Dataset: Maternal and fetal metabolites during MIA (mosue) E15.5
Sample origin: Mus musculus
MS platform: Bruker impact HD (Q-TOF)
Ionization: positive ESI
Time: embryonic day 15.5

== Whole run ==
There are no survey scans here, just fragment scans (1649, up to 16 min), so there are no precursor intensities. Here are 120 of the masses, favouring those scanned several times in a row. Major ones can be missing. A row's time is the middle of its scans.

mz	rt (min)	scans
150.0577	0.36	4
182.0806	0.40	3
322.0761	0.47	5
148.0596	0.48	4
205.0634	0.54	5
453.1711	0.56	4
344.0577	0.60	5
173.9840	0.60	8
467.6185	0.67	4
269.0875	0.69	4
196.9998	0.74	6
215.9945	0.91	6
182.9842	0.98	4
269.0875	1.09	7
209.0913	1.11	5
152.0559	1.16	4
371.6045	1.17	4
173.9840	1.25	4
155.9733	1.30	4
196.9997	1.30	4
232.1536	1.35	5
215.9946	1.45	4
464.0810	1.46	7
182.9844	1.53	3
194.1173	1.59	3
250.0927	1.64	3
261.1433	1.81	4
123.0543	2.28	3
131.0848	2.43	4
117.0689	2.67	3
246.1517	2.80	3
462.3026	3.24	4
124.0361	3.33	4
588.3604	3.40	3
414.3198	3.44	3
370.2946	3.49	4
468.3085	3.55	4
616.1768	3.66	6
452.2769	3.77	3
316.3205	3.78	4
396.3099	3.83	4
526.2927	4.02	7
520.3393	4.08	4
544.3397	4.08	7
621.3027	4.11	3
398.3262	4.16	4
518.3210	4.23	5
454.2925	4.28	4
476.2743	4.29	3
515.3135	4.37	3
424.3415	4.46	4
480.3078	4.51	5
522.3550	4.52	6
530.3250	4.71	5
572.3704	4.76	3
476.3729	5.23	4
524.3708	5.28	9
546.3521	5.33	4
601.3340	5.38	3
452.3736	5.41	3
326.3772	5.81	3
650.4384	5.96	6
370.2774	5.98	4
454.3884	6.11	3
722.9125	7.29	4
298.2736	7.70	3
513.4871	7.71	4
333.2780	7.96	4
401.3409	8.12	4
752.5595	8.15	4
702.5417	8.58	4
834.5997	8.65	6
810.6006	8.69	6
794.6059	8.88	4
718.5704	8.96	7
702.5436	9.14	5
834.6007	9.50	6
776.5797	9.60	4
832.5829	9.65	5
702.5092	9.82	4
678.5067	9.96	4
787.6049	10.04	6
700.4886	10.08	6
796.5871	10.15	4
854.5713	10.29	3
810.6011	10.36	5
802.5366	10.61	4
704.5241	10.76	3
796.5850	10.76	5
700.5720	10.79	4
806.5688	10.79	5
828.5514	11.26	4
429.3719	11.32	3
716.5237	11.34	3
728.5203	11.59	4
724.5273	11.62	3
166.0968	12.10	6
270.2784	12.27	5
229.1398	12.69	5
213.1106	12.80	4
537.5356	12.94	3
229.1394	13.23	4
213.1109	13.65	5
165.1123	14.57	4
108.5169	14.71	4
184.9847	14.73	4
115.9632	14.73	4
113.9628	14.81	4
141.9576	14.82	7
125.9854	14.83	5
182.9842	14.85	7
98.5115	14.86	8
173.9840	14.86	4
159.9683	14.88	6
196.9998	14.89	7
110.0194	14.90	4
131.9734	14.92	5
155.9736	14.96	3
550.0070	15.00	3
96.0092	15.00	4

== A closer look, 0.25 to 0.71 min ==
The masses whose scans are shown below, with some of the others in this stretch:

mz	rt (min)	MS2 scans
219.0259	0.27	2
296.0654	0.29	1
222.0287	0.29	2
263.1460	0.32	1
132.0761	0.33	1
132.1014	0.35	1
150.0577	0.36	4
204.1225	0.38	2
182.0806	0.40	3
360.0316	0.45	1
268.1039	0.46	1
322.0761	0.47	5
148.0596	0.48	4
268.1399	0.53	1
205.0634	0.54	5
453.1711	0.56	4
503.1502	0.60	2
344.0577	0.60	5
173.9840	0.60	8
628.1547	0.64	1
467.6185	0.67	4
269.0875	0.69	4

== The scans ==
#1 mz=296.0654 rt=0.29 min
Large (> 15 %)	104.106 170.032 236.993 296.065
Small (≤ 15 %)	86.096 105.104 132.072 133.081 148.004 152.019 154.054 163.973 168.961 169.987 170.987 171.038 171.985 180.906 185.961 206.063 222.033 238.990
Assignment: Low-mass fragments fit 104.106 C5H14NO+, 86.096 C5H12N+.

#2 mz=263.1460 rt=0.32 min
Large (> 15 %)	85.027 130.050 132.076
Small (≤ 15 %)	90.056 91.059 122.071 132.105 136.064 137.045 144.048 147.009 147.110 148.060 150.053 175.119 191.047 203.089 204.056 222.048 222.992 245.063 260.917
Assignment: [2M+H]+ of C4H9N3O2, probably Creatine, CN(CC(=O)O)C(=N)N. Another ion of the same compound would help confirm this. Confidence 0.71.

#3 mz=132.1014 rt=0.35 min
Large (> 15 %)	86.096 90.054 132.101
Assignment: Precursor loses C3H6 to 90.054, CH2O2 to 86.096. Fragments: 90.054 C3H8NO2+, 86.096 C5H12N+. [M+H]+ of C6H13NO2; a weak lead is Leucine, CC(C)CC(N)C(=O)O or something close to it. Confidence 0.55. Class: Carboxylic acids and derivatives.

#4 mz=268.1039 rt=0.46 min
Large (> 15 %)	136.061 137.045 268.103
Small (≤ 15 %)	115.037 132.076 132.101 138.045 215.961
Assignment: Precursor loses C5H8O4 to 136.061. Fragments: 137.045 C5H5N4O+, 136.061 C5H6N5+. [M+H]+ of C10H13N5O4, probably Adenosine, Nc1ncnc2c1ncn2C1OC(CO)C(O)C1O. Confidence 0.78. Class: Purine nucleosides.
Candidates for C10H13N5O4 [M+H]+, with the chance of each:
78% Adenosine, Nc1ncnc2c1ncn2C1OC(CO)C(O)C1O
22% something else

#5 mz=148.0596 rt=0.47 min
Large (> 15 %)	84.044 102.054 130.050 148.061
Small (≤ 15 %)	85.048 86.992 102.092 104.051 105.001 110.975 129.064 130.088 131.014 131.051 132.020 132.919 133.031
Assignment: Precursor loses H2O to 130.050, CH2O2 to 102.054, CH2O2 + H2O to 84.044. [M+H]+ of C5H9NO4, probably glutamic acid, NC(CCC(=O)O)C(=O)O. Confidence 0.88. Class: Carboxylic acids and derivatives. This scan alone may not settle the call.
Candidates for C5H9NO4 [M+H]+, with the chance of each:
88% glutamic acid, NC(CCC(=O)O)C(=O)O
12% something else

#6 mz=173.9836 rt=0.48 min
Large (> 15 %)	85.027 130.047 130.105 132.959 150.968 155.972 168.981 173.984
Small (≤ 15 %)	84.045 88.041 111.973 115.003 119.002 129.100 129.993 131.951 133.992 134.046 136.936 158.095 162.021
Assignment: Likely inorganic or metal-containing ion. This scan alone may not settle the call. Confidence 0.76.

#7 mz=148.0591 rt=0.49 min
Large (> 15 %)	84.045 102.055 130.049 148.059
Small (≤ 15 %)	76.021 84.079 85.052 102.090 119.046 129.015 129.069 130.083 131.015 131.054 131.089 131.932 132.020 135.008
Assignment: Precursor loses H2O to 130.049. [M+H]+ of C5H9NO4; best candidate, uncertain: glutamic acid, NC(CCC(=O)O)C(=O)O. This scan alone may not settle the call. Confidence 0.61.
Candidates for C5H9NO4 [M+H]+, with the chance of each:
61% glutamic acid, NC(CCC(=O)O)C(=O)O
39% something else

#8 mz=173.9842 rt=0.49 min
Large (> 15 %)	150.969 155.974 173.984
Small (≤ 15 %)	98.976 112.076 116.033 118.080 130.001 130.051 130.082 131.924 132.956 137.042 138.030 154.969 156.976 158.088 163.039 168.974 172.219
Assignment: Likely inorganic or metal-containing ion. This scan alone may not settle the call. Confidence 0.78.

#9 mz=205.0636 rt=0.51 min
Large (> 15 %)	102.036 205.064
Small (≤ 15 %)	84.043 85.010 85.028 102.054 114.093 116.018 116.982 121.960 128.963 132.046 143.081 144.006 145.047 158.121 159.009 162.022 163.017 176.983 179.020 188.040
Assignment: Precursor loses C3H6 to 163.017. C7H13N2O3S+; most likely C7H12N2O3S as [M+H]+. No structure assigned. Confidence 0.80. Class: Carboxylic acids and derivatives. This scan alone may not settle the call.
Candidates for C7H12N2O3S [M+H]+, with the chance of each:
27% 2-[(2-methyl-1,3-thiazolidine-4-carbonyl)amino]acetic acid, CC1NC(C(=O)NCC(=O)O)CS1
73% something else

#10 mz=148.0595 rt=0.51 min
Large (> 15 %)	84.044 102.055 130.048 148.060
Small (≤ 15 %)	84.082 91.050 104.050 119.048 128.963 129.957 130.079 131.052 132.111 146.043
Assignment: Precursor loses H2O to 130.048, CH2O2 + H2O to 84.044. [M+H]+ of C5H9NO4; best candidate, uncertain: glutamic acid, NC(CCC(=O)O)C(=O)O. Confidence 0.62. Class: Carboxylic acids and derivatives. This scan alone may not settle the call.
Candidates for C5H9NO4 [M+H]+, with the chance of each:
62% glutamic acid, NC(CCC(=O)O)C(=O)O
38% something else

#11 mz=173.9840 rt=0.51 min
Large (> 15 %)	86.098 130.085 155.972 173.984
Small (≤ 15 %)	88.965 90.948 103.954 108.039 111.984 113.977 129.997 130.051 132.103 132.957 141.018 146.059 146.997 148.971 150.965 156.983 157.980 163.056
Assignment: Likely inorganic or metal-containing ion. This scan alone may not settle the call. Confidence 0.78.

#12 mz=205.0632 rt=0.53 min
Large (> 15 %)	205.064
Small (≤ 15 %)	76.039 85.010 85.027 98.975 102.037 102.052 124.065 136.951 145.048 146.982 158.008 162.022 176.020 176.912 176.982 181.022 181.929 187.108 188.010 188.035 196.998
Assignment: Fragments: 162.022 C5H8NO3S+, 102.037 C4H8NS+, 85.010 C4H5S+, 76.039 C2H6NO2+. C7H13N2O3S+; most likely C7H12N2O3S as [M+H]+. No structure assigned.

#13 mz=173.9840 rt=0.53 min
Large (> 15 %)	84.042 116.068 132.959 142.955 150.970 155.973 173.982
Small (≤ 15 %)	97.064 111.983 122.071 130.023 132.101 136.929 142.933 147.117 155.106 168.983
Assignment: Likely inorganic or metal-containing ion. Confidence 0.80.

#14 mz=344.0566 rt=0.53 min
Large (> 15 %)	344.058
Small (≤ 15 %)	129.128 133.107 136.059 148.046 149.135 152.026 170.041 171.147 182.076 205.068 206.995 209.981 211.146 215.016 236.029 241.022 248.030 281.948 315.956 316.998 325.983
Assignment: Best ion formula, uncertain: C11H15NNaO10+. This scan alone may not settle the call.

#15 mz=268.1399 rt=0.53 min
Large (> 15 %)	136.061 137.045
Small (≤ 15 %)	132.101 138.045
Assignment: Assigned product ions: 137.045 C5H5N4O+, 136.061 C5H6N5+, 132.101 C6H14NO2+. C11H18N5O3+; most likely C11H17N5O3 as [M+H]+. No structure assigned. Confidence 0.86. Class: Carboxylic acids and derivatives.

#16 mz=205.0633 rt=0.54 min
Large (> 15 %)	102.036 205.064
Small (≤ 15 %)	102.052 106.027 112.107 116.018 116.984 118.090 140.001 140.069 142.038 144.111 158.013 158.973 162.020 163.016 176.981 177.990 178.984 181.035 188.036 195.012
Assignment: Precursor loses NH3 to 188.036. Fragment formulas: 188.036 C7H10NO3S+, 163.016 C4H7N2O3S+, 162.020 C5H8NO3S+, 102.036 C4H8NS+. C7H13N2O3S+; most likely C7H12N2O3S as [M+H]+. No structure assigned. Confidence 0.80. Class: Carboxylic acids and derivatives.

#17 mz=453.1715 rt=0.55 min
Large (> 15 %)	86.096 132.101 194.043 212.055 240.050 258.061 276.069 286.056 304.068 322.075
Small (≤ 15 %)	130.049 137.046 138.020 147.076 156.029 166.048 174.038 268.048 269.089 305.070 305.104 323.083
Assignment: Low-mass fragments fit 156.029 C6H6NO4+, 130.049 C5H8NO3+, 86.096 C5H12N+.

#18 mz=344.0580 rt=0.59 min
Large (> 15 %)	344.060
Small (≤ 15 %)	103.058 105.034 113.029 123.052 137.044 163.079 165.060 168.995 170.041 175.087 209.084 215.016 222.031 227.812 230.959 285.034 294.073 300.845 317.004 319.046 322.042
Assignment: Precursor loses C5H7NO3 to 215.016.

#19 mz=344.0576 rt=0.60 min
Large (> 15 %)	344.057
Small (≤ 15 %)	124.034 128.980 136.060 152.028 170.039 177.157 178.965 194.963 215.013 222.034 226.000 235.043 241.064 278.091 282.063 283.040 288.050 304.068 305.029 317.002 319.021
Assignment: Precursor loses C5H7NO3 to 215.013. Best ion formula, uncertain: C11H15NNaO10+. This scan alone may not settle the call.

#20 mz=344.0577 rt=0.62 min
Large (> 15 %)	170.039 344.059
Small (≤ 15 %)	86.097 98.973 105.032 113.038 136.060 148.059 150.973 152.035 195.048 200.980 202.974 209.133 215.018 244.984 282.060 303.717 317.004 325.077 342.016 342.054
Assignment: Best ion formula, uncertain: C11H15NNaO10+. This scan alone may not settle the call.

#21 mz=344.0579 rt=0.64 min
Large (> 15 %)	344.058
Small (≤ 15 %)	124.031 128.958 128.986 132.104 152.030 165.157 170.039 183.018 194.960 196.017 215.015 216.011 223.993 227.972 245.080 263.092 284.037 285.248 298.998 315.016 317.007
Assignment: Precursor loses C2H7N to 298.998, C2H4O2 to 284.037, C5H7NO3 to 215.015. Best ion formula, uncertain: C11H15NNaO10+.

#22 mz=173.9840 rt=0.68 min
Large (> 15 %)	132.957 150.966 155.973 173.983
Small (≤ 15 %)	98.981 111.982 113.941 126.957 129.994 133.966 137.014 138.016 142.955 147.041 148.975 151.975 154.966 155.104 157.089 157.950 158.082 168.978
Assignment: Likely inorganic or metal-containing ion. Confidence 0.80.

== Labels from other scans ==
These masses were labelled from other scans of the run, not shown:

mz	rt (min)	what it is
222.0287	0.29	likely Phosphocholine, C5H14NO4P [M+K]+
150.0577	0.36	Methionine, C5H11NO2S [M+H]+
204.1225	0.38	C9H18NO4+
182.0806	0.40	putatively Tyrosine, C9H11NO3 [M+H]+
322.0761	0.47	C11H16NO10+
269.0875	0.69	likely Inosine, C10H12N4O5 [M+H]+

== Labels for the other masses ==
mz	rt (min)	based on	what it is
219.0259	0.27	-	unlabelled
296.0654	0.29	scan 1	unlabelled
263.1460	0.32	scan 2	likely Creatine, C4H9N3O2 [2M+H]+
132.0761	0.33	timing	probably [M+H]+ of the molecule that gives 263.1460 (likely Creatine)
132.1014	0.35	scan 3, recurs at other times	tentatively Leucine or an isomer, C6H13NO2 [M+H]+ (perhaps background, or a peak's tail)
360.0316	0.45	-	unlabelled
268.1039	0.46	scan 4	likely Adenosine, C10H13N5O4 [M+H]+
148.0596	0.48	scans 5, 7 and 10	likely glutamic acid, C5H9NO4 [M+H]+
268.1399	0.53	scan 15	probably C11H17N5O3 [M+H]+
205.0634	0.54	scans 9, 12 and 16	probably C7H12N2O3S [M+H]+
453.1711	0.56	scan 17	unlabelled
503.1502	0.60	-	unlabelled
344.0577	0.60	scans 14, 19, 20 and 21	tentatively C11H15NNaO10+
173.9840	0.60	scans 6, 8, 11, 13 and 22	probably an inorganic or metal-containing ion
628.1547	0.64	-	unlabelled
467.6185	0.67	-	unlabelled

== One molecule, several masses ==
- At 0.32 min, 2 masses probably come from one molecule, likely Creatine (C4H9N3O2): 263.1460 [2M+H]+ and 132.0761 [M+H]+.